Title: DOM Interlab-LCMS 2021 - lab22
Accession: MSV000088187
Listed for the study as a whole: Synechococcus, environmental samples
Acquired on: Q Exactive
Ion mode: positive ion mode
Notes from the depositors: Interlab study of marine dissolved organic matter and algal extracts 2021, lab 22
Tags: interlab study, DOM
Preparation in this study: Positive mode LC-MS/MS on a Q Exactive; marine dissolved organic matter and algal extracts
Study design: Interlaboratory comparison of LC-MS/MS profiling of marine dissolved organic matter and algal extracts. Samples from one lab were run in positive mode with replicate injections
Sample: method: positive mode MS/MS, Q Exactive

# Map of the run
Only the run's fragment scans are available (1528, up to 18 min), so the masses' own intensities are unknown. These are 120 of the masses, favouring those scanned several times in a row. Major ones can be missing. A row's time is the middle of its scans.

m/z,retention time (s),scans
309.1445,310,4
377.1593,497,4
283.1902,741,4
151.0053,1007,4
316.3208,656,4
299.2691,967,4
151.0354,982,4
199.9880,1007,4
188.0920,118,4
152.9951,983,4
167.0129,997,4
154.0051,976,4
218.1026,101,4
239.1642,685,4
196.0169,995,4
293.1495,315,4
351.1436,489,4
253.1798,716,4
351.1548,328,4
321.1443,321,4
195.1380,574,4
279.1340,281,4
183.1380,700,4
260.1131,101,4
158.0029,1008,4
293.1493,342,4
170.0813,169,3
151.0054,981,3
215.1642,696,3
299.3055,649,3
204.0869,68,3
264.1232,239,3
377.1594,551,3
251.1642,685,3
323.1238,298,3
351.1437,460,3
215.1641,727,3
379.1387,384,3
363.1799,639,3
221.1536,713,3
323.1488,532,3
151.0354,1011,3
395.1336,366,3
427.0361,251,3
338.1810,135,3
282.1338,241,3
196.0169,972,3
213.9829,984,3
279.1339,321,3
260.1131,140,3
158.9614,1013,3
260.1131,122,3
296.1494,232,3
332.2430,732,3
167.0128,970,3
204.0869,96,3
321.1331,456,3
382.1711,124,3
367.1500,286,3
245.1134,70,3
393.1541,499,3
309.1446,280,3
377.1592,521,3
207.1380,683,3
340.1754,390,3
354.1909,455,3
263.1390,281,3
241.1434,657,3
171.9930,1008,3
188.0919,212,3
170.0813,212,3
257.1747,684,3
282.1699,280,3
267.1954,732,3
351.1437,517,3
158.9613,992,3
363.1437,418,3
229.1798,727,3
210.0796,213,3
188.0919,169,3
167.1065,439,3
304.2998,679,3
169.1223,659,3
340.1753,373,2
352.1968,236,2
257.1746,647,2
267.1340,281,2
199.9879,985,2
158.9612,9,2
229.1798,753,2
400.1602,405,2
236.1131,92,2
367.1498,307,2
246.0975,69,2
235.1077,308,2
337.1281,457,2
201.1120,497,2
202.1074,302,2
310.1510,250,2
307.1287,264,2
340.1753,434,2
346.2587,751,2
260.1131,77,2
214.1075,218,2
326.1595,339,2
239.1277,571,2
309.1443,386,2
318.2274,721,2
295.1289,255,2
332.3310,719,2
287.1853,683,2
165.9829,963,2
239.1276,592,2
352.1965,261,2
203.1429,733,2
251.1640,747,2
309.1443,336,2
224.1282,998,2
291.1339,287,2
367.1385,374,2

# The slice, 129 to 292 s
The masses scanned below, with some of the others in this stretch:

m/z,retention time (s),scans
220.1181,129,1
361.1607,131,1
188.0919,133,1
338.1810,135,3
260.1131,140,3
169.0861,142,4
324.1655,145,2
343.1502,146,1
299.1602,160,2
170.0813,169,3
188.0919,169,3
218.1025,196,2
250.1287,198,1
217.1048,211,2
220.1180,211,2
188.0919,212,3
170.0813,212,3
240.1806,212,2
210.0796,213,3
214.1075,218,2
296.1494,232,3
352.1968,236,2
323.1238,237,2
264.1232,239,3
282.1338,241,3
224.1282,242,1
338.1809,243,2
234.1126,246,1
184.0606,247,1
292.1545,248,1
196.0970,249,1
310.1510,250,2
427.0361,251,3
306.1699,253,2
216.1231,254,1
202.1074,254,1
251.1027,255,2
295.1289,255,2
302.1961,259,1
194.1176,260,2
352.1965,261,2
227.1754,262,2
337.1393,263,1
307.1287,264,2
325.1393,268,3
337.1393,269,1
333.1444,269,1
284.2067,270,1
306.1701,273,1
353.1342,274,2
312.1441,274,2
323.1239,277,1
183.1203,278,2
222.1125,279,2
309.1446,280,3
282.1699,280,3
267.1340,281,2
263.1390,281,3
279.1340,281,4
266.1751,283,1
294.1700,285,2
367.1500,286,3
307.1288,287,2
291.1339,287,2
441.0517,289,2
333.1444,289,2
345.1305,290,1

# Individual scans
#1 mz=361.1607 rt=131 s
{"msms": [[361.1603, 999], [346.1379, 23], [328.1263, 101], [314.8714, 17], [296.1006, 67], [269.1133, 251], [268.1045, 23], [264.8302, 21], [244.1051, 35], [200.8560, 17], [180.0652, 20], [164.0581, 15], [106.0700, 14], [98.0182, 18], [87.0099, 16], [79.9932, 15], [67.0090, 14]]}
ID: Likely formula C15H24N2O8 ([M+H]+, ion C15H25N2O8+).
Assigned peaks:
180.0652 C9H10NO3+ (loss of C6H15NO5)
244.1051 C10H16N2O5+•
269.1133 C12H17N2O5+ (loss of C3H8O3)
296.1006 C13H16N2O6+•
328.1263 C14H20N2O7+•
361.1603 C15H25N2O8+ precursor

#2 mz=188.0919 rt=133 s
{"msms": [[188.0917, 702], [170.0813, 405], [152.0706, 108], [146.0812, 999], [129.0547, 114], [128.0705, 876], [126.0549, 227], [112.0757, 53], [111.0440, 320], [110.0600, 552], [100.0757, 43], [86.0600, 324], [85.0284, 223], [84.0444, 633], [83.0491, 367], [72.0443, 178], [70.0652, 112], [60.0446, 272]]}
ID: Ion formula C8H14NO4+; adduct and structure open. Likely class: Organooxygen compounds. May be an in-source fragment.
Assigned peaks:
60.0446 C2H6NO+ (loss of C6H8O3)
70.0652 C4H8N+ (loss of C4H6O4)
72.0443 C3H6NO+ (loss of C5H8O3)
83.0491 C5H7O+ (loss of C3H7NO3)
84.0444 C4H6NO+ (loss of C4H8O3)
85.0284 C4H5O2+ (loss of C4H9NO2)
86.0600 C4H8NO+ (loss of C4H6O3)
100.0757 C5H10NO+ (loss of C3H4O3)
110.0600 C6H8NO+ (loss of C2H6O3)
111.0440 C6H7O2+ (loss of C2H7NO2)
112.0757 C6H10NO+ (loss of C2H4O3)
126.0549 C6H8NO2+ (loss of C2H6O2)
128.0705 C6H10NO2+ (loss of C2H4O2)
129.0547 C6H9O3+ (loss of C2H5NO)
146.0812 C6H12NO3+ (loss of C2H2O)
152.0706 C8H10NO2+ (loss of 2 H2O)
170.0813 C8H12NO3+ (loss of H2O)
188.0917 C8H14NO4+ precursor

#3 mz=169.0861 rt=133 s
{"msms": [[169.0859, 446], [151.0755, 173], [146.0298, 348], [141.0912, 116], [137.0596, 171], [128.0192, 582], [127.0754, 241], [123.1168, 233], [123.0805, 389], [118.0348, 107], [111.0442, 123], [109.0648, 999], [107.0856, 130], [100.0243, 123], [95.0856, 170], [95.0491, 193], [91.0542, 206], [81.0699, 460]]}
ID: Ion formula C9H13O3+; adduct and structure open.
Assigned peaks:
81.0699 C6H9+ (loss of C3H4O3)
91.0542 C7H7+ (loss of C2H6O3)
95.0491 C6H7O+ (loss of C3H6O2)
95.0856 C7H11+ (loss of C2H2O3)
107.0856 C8H11+ (loss of CH2O3)
109.0648 C7H9O+ (loss of C2H4O2)
111.0442 C6H7O2+ (loss of C3H6O)
123.0805 C8H11O+ (loss of CH2O2)
127.0754 C7H11O2+ (loss of C2H2O)
137.0596 C8H9O2+ (loss of CH4O)
141.0912 C8H13O2+ (loss of CO)
151.0755 C9H11O2+ (loss of H2O)
169.0859 C9H13O3+ precursor

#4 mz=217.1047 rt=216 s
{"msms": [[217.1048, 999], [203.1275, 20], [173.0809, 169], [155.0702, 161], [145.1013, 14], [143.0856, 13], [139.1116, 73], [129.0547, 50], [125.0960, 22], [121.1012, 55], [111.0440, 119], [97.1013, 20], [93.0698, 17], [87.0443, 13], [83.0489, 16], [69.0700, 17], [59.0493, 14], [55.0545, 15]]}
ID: Tentative formulas, best first: C8H18NaO5+ 0.09. Small ions: 173.0809 C8H13O4+, 145.1013 C11H13+, 143.0856 C11H11+, 93.0698 C7H9+, 59.0493 C3H7O+, 55.0545 C4H7+.

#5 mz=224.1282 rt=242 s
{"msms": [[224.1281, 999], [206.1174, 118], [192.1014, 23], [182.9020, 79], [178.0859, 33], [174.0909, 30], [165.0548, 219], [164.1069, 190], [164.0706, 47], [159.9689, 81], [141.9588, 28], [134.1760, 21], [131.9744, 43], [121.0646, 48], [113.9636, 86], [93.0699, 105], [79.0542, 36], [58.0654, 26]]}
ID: Ion formula C12H18NO3+; adduct and structure open.
Assigned peaks:
58.0654 C3H8N+ (loss of C9H10O3)
79.0542 C6H7+ (loss of C6H11NO3)
93.0699 C7H9+ (loss of C5H9NO3)
121.0646 C8H9O+ (loss of C4H9NO2)
164.0706 C9H10NO2+ (loss of C3H8O)
164.1069 C10H14NO+ (loss of C2H4O2)
165.0548 C9H9O3+ (loss of C3H9N)
174.0909 C11H12NO+
178.0859 C10H12NO2+ (loss of C2H6O)
192.1014 C11H14NO2+ (loss of CH4O)
206.1174 C12H16NO2+ (loss of H2O)
224.1281 C12H18NO3+ precursor

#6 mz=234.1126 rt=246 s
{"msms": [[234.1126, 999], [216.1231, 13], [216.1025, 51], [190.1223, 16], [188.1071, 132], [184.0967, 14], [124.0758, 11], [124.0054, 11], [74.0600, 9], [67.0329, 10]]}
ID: Ion formula C13H16NO3+; adduct and structure open.
Assigned peaks:
74.0600 C3H8NO+ (loss of C10H8O2)
124.0758 C7H10NO+ (loss of C6H6O2)
184.0967 C9H14NO3+ (loss of C4H2)
188.1071 C12H14NO+ (loss of CH2O2)
190.1223 C12H16NO+ (loss of CO2)
216.1025 C13H14NO2+ (loss of H2O)
234.1126 C13H16NO3+ precursor

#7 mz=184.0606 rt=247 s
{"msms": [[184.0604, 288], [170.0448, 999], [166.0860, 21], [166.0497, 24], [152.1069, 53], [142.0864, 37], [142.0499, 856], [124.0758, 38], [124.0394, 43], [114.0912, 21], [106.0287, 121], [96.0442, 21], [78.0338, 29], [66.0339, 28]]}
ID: Likely formula C8H9NO4 ([M+H]+, ion C8H10NO4+). Likely class: Pyridines and derivatives.
Chance of each structure for C8H9NO4 [M+H]+:
methyl 5-(dihydroxymethyl)pyridine-2-carboxylate, COC(=O)c1ccc(C(O)O)cn1 0.16
not listed 0.84
Assigned peaks:
106.0287 C6H4NO+ (loss of C2H6O3)
124.0394 C6H6NO2+ (loss of C2H4O2)
142.0499 C6H8NO3+ (loss of C2H2O)
170.0448 C7H8NO4+ (loss of CH2)
184.0604 C8H10NO4+ precursor

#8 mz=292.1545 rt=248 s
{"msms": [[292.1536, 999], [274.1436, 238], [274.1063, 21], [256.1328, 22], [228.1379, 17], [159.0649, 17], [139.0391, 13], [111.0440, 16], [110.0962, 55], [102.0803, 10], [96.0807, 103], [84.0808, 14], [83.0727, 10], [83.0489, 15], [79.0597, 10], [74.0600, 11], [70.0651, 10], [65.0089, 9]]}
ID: Likely formula C16H21NO4 ([M+H]+, ion C16H22NO4+).
Chance of each structure for C16H21NO4 [M+H]+:
O=C1CC2CC3C(=O)C4(O)N5CCCC13C4(C2)C(O)CC5 0.18
O=C1C=C2C(O)(CCCN3CCC4=CCC(O)CC423)CO1 0.12
not listed 0.70
Assigned peaks:
70.0651 C4H8N+
74.0600 C3H8NO+
83.0489 C5H7O+
84.0808 C5H10N+
96.0807 C6H10N+ (loss of C10H12O4)
110.0962 C7H12N+ (loss of C9H10O4)
111.0440 C6H7O2+ (loss of C10H15NO2)
139.0391 C7H7O3+ (loss of C9H15NO)
159.0649 C7H11O4+ (loss of C9H11N)
228.1379 C15H18NO+ (loss of CH2O2 + H2O)
256.1328 C16H18NO2+ (loss of 2 H2O)
274.1436 C16H20NO3+ (loss of H2O)
292.1536 C16H22NO4+ precursor

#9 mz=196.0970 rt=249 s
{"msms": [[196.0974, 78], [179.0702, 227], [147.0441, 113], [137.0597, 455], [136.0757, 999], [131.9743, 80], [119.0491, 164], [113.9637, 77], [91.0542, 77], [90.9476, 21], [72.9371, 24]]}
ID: [M+H]+, C10H13NO3, COC(=O)C(N)Cc1ccc(O)cc1, Tyrosine methyl ester [level 2] Regioisomers cannot be ruled out by MS2.
Assigned peaks:
91.0542 C7H7+ benzyl/tropylium
119.0491 C8H7O+ (loss of C2H7NO2)
136.0757 C8H10NO+ tyrosine immonium
137.0597 C8H9O2+ (loss of C2H5NO)
147.0441 C9H7O2+
179.0702 C10H11O3+ (loss of NH3)
196.0974 C10H14NO3+ precursor

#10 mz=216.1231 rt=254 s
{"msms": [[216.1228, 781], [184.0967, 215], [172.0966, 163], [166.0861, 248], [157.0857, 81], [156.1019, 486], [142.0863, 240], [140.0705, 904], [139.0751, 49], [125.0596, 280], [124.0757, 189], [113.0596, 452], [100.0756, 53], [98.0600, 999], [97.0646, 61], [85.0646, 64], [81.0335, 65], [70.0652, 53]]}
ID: Ion formula C10H18NO4+; adduct and structure open.
Assigned peaks:
70.0652 C4H8N+ (loss of C6H10O4)
81.0335 C5H5O+ (loss of C5H13NO3)
85.0646 C5H9O+ (loss of C5H9NO3)
97.0646 C6H9O+ (loss of C4H9NO3)
98.0600 C5H8NO+ (loss of C5H10O3)
100.0756 C5H10NO+ (loss of C5H8O3)
113.0596 C6H9O2+ (loss of C4H9NO2)
124.0757 C7H10NO+ (loss of C3H8O3)
125.0596 C7H9O2+ (loss of C3H9NO2)
139.0751 C8H11O2+ (loss of C2H7NO2)
140.0705 C7H10NO2+ (loss of C3H8O2)
142.0863 C7H12NO2+ (loss of C3H6O2)
156.1019 C8H14NO2+ (loss of C2H4O2)
157.0857 C8H13O3+ (loss of C2H5NO)
166.0861 C9H12NO2+
172.0966 C8H14NO3+ (loss of C2H4O)
184.0967 C9H14NO3+ (loss of CH4O)
216.1228 C10H18NO4+ precursor

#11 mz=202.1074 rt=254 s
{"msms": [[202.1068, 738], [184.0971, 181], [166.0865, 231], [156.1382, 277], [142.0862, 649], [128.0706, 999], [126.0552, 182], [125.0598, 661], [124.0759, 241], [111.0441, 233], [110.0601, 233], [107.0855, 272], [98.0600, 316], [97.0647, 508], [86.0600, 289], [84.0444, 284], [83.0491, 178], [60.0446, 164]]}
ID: Ion formula C9H16NO4+; adduct and structure open.
Assigned peaks:
60.0446 C2H6NO+ (loss of C7H10O3)
83.0491 C5H7O+ (loss of C4H9NO3)
84.0444 C4H6NO+ (loss of C5H10O3)
86.0600 C4H8NO+ (loss of C5H8O3)
97.0647 C6H9O+ (loss of C3H7NO3)
98.0600 C5H8NO+ (loss of C4H8O3)
107.0855 C8H11+ (loss of CH5NO4)
110.0601 C6H8NO+ (loss of C3H8O3)
111.0441 C6H7O2+ (loss of C3H9NO2)
124.0759 C7H10NO+ (loss of C2H6O3)
125.0598 C7H9O2+ (loss of C2H7NO2)
126.0552 C6H8NO2+ (loss of C3H8O2)
128.0706 C6H10NO2+ (loss of C3H6O2)
142.0862 C7H12NO2+ (loss of C2H4O2)
166.0865 C9H12NO2+ (loss of 2 H2O)
184.0971 C9H14NO3+ (loss of H2O)
202.1068 C9H16NO4+ precursor

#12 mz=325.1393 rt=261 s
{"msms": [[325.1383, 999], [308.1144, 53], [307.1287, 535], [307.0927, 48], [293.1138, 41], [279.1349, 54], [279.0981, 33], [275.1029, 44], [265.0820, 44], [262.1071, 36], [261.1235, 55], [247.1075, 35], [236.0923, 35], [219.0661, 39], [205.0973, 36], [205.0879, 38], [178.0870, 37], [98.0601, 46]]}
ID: Ion formula C15H21N2O6+; adduct and structure open. Likely class: Carboxylic acids and derivatives.
Assigned peaks:
98.0601 C5H8NO+
178.0870 C10H12NO2+ (loss of C5H9NO4)
205.0973 C11H13N2O2+ (loss of C4H8O4)
219.0661 C12H11O4+ (loss of C3H10N2O2)
236.0923 C12H14NO4+ (loss of C3H7NO2)
247.1075 C13H15N2O3+ (loss of C2H6O3)
261.1235 C14H17N2O3+ (loss of CH2O2 + H2O)
262.1071 C14H16NO4+ (loss of CH5NO2)
265.0820 C12H13N2O5+ (loss of C3H8O)
275.1029 C14H15N2O4+
279.0981 C13H15N2O5+ (loss of C2H6O)
279.1349 C14H19N2O4+ (loss of CH2O2)
293.1138 C14H17N2O5+ (loss of CH4O)
307.1287 C15H19N2O5+ (loss of H2O)
325.1383 C15H21N2O6+ precursor

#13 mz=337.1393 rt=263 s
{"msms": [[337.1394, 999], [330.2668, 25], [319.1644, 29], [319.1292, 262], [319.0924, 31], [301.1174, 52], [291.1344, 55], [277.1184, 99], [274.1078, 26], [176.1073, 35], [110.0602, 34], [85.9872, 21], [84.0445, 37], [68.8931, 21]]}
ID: Ion formula C16H21N2O6+; adduct and structure open.
Chance of each structure for C16H20N2O6 [M+H]+:
Pyriferine C, COc1ccc(C)c(C(=O)C2(C)N=C(O)CCC(N)C(=O)O2)c1O 0.26
COc1ccc(CCN2C(=O)NC(CCC(=O)O)C2=O)cc1OC 0.03
not listed 0.71
Assigned peaks:
84.0445 C4H6NO+
85.9872 C2NO3+
110.0602 C6H8NO+
176.1073 C11H14NO+ (loss of C5H7NO5)
274.1078 C15H16NO4+ (loss of CH5NO2)
277.1184 C14H17N2O4+ (loss of C2H4O2)
291.1344 C15H19N2O4+ (loss of CH2O2)
301.1174 C16H17N2O4+ (loss of 2 H2O)
319.1292 C16H19N2O5+ (loss of H2O)
337.1394 C16H21N2O6+ precursor

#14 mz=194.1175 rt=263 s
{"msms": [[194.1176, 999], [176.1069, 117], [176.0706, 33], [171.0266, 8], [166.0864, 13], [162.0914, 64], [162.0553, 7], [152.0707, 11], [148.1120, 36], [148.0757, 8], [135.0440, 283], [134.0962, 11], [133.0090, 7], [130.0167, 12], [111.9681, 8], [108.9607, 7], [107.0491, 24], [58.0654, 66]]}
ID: Likely formula C11H15NO2 ([M+H]+, ion C11H16NO2+).
Assigned peaks:
58.0654 C3H8N+ (loss of C8H8O2)
107.0491 C7H7O+ (loss of C4H9NO)
135.0440 C8H7O2+ (loss of C3H9N)
148.1120 C10H14N+ (loss of CH2O2)
162.0914 C10H12NO+ (loss of CH4O)
166.0864 C9H12NO2+ (loss of C2H4)
176.1069 C11H14NO+ (loss of H2O)
194.1176 C11H16NO2+ precursor

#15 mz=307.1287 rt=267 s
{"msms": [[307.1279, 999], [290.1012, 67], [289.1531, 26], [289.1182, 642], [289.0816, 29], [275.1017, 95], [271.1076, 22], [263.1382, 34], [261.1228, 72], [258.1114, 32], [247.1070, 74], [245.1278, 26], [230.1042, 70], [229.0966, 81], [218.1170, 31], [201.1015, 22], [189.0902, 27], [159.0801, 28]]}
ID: Ion formula C15H19N2O5+; adduct and structure open.
Assigned peaks:
159.0801 C11H11O+ (loss of C4H8N2O4)
189.0902 C12H13O2+ (loss of C3H6N2O3)
218.1170 C13H16NO2+ (loss of C2H3NO3)
229.0966 C13H13N2O2+ (loss of C2H6O3)
230.1042 C13H14N2O2+•
245.1278 C14H17N2O2+ (loss of CH2O3)
247.1070 C13H15N2O3+ (loss of C2H4O2)
261.1228 C14H17N2O3+ (loss of CH2O2)
263.1382 C14H19N2O3+ (loss of CO2)
275.1017 C14H15N2O4+ (loss of CH4O)
289.1182 C15H17N2O4+ (loss of H2O)
307.1279 C15H19N2O5+ precursor

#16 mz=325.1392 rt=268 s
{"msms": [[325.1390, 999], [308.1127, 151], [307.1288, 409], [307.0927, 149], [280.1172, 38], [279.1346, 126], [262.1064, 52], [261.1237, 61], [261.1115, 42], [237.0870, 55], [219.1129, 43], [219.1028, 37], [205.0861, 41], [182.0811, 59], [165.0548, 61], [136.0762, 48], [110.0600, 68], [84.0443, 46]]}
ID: Likely formula C15H20N2O6 ([M+H]+, ion C15H21N2O6+).
Assigned peaks:
84.0443 C4H6NO+
110.0600 C6H8NO+
136.0762 C8H10NO+ (loss of C7H11NO5)
165.0548 C9H9O3+ (loss of C6H12N2O3)
182.0811 C9H12NO3+ (loss of C6H9NO3)
205.0861 C12H13O3+ (loss of C3H8N2O3)
219.1129 C12H15N2O2+ (loss of C3H6O4)
237.0870 C11H13N2O4+ (loss of C4H8O2)
261.1237 C14H17N2O3+ (loss of CH2O2 + H2O)
262.1064 C14H16NO4+ (loss of CH5NO2)
279.1346 C14H19N2O4+ (loss of CH2O2)
280.1172 C14H18NO5+ (loss of CH3NO)
307.1288 C15H19N2O5+ (loss of H2O)
308.1127 C15H18NO6+ (loss of NH3)
325.1390 C15H21N2O6+ precursor

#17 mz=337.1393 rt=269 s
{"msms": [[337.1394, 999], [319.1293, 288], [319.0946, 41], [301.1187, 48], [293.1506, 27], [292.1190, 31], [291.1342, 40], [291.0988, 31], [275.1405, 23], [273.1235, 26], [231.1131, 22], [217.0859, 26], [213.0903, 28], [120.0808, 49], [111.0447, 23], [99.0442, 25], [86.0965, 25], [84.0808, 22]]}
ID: Best ion formula, uncertain: C16H21N2O6+.
Assigned peaks:
84.0808 C5H10N+
86.0965 C5H12N+
99.0442 C5H7O2+
111.0447 C6H7O2+
120.0808 C8H10N+
213.0903 C14H13O2+ (loss of C2H8N2O4)
217.0859 C13H13O3+ (loss of C3H8N2O3)
231.1131 C13H15N2O2+ (loss of C3H6O4)
273.1235 C15H17N2O3+ (loss of CH2O2 + H2O)
291.1342 C15H19N2O4+ (loss of CH2O2)
293.1506 C15H21N2O4+ (loss of CO2)
301.1187 C16H17N2O4+ (loss of 2 H2O)
319.1293 C16H19N2O5+ (loss of H2O)
337.1394 C16H21N2O6+ precursor

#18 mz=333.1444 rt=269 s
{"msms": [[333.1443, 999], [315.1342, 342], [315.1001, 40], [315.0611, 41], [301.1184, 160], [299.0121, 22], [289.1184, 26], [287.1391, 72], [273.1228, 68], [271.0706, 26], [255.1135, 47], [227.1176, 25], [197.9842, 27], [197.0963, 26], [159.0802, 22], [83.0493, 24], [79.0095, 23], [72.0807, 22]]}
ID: Likely formula C17H20N2O5 ([M+H]+, ion C17H21N2O5+).
Assigned peaks:
72.0807 C4H10N+
83.0493 C5H7O+
159.0802 C11H11O+ (loss of C6H10N2O4)
197.0963 C14H13O+ (loss of C3H8N2O4)
227.1176 C14H15N2O+ (loss of C3H6O4)
255.1135 C15H15N2O2+ (loss of C2H6O3)
271.0706 C14H11N2O4+
273.1228 C15H17N2O3+ (loss of C2H4O2)
287.1391 C16H19N2O3+ (loss of CH2O2)
289.1184 C15H17N2O4+ (loss of C2H4O)
301.1184 C16H17N2O4+ (loss of CH4O)
315.1342 C17H19N2O4+ (loss of H2O)
333.1443 C17H21N2O5+ precursor

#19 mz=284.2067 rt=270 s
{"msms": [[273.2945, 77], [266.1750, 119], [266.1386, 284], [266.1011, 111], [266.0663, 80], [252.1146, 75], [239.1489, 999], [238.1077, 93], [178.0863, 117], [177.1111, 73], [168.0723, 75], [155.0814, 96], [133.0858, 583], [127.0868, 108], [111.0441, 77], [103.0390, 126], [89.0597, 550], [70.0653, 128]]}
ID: Best ion formula, uncertain: C12H30NO6+. This spectrum alone may not be enough to confirm it.
Assigned peaks:
89.0597 C4H9O2+
103.0390 C4H7O3+
111.0441 C6H7O2+
133.0858 C6H13O3+
239.1489 C10H23O6+ (loss of C2H7N)

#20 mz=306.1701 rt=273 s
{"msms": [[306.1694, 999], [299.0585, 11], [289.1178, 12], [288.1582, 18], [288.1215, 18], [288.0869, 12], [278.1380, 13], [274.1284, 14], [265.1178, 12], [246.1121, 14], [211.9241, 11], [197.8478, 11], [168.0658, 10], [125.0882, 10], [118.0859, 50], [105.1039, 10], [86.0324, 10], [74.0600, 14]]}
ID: Tentatively OCCN(CCO)CC(O)COc1cccc2ccccc12 (C17H23NO4, [M+H]+).

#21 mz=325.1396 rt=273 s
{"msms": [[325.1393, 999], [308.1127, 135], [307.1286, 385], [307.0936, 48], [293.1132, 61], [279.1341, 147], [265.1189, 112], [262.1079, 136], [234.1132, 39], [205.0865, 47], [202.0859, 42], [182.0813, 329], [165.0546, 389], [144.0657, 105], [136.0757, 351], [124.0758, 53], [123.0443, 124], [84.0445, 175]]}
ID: Likely formula C15H20N2O6 ([M+H]+, ion C15H21N2O6+).
Assigned peaks:
84.0445 C4H6NO+
123.0443 C7H7O2+
124.0758 C7H10NO+
136.0757 C8H10NO+ (loss of C7H11NO5)
144.0657 C6H10NO3+ (loss of C9H11NO3)
165.0546 C9H9O3+ (loss of C6H12N2O3)
182.0813 C9H12NO3+ (loss of C6H9NO3)
202.0859 C12H12NO2+ (loss of C3H9NO4)
205.0865 C12H13O3+ (loss of C3H8N2O3)
234.1132 C13H16NO3+ (loss of C2H5NO3)
262.1079 C14H16NO4+ (loss of CH5NO2)
265.1189 C13H17N2O4+ (loss of C2H4O2)
279.1341 C14H19N2O4+ (loss of CH2O2)
293.1132 C14H17N2O5+ (loss of CH4O)
307.1286 C15H19N2O5+ (loss of H2O)
308.1127 C15H18NO6+ (loss of NH3)
325.1393 C15H21N2O6+ precursor

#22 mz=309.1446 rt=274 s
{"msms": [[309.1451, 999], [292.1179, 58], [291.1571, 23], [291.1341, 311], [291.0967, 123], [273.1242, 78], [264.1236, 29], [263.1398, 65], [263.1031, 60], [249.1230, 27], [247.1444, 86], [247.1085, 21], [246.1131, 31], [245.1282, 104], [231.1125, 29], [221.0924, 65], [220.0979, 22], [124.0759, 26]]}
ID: Ion formula C15H21N2O5+; adduct and structure open.
Assigned peaks:
124.0759 C7H10NO+ (loss of C8H11NO4)
221.0924 C11H13N2O3+ (loss of C4H8O2)
231.1125 C13H15N2O2+ (loss of C2H6O3)
245.1282 C14H17N2O2+ (loss of CH2O2 + H2O)
246.1131 C14H16NO3+ (loss of CH5NO2)
247.1085 C13H15N2O3+ (loss of C2H6O2)
247.1444 C14H19N2O2+ (loss of CH2O3)
249.1230 C13H17N2O3+ (loss of C2H4O2)
263.1031 C13H15N2O4+ (loss of C2H6O)
263.1398 C14H19N2O3+ (loss of CH2O2)
264.1236 C14H18NO4+ (loss of CH3NO)
273.1242 C15H17N2O3+ (loss of 2 H2O)
291.1341 C15H19N2O4+ (loss of H2O)
292.1179 C15H18NO5+ (loss of NH3)
309.1451 C15H21N2O5+ precursor

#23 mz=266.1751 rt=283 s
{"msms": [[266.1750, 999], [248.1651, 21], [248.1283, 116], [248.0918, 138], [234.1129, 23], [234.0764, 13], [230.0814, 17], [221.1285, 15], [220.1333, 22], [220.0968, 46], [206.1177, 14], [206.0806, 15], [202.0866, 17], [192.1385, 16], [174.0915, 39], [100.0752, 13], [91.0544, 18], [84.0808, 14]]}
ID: Best ion formula, uncertain: C15H24NO3+.

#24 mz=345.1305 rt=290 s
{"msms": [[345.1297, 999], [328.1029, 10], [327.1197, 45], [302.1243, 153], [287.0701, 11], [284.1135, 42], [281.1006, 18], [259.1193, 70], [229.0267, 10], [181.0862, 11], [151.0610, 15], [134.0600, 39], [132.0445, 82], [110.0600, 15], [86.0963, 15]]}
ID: Tentative formulas, best first: C15H17N6O4+ 0.78; C15H25N2O3S2+ 0.15. Top candidate: [M+H]+ of C15H16N6O4. Assuming C15H17N6O4+: peaks explained: 328.1029 C15H14N5O4+, 327.1197 C15H15N6O3+, 302.1243 C14H16N5O3+, 284.1135 C14H14N5O2+, 259.1193 C13H15N4O2+, 181.0862 C10H13O3+, 151.0610 C6H7N4O+, 134.0600 C8H8NO+, 132.0445 C8H6NO+, 110.0600 C6H8NO+, 86.0963 C5H12N+. Losses from the precursor: H2O to 327.1197, HNCO to 302.1243.

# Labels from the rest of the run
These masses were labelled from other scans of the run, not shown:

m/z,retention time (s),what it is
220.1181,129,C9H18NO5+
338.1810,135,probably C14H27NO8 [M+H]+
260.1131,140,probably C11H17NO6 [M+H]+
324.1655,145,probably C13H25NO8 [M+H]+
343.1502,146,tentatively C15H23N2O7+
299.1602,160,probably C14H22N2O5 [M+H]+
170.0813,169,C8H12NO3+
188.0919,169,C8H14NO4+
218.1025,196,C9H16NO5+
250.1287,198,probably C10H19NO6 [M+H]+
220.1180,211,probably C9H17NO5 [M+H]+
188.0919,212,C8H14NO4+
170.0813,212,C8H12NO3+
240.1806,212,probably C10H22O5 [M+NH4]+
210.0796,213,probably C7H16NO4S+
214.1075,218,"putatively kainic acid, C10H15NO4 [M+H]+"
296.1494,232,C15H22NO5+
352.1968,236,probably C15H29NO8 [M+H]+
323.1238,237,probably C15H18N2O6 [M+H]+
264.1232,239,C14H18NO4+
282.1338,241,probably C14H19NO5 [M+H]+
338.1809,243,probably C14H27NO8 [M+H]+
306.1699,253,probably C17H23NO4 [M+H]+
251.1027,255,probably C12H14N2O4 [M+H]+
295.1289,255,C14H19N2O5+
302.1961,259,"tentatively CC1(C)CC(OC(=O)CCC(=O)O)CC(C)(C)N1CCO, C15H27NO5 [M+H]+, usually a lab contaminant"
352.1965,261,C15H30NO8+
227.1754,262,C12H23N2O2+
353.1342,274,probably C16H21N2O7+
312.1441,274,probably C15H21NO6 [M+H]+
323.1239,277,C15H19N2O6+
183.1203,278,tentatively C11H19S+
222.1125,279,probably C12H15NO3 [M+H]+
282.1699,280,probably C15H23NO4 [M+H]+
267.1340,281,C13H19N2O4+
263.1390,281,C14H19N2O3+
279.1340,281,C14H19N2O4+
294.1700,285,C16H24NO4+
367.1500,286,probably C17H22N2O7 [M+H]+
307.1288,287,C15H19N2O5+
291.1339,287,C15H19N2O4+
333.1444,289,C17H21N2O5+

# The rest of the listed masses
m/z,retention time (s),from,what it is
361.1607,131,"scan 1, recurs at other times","probably C15H24N2O8 [M+H]+ (perhaps background, or a peak's tail)"
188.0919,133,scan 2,C8H14NO4+
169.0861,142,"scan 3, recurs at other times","C9H13O3+ (perhaps background, or a peak's tail)"
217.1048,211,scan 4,unknown
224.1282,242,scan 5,C12H18NO3+
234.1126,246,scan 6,C13H16NO3+
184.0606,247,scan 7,probably C8H9NO4 [M+H]+
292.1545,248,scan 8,probably C16H21NO4 [M+H]+
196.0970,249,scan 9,"putatively Tyrosine methyl ester, C10H13NO3 [M+H]+"
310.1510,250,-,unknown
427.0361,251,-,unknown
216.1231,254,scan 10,C10H18NO4+
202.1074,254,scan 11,C9H16NO4+
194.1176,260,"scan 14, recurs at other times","probably C11H15NO2 [M+H]+ (perhaps background, or a peak's tail)"
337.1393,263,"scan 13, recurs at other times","C16H21N2O6+ (perhaps background, or a peak's tail)"
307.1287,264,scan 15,C15H19N2O5+
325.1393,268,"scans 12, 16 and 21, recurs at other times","probably C15H20N2O6 [M+H]+ (perhaps background, or a peak's tail)"
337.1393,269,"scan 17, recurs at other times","tentatively C16H21N2O6+ (perhaps background, or a peak's tail)"
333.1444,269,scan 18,probably C17H20N2O5 [M+H]+
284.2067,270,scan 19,tentatively C12H30NO6+
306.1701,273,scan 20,"tentatively OCCN(CCO)CC(O)COc1cccc2ccccc12, C17H23NO4 [M+H]+"
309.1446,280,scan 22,C15H21N2O5+
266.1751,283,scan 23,tentatively C15H24NO3+
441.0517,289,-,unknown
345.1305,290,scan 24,unknown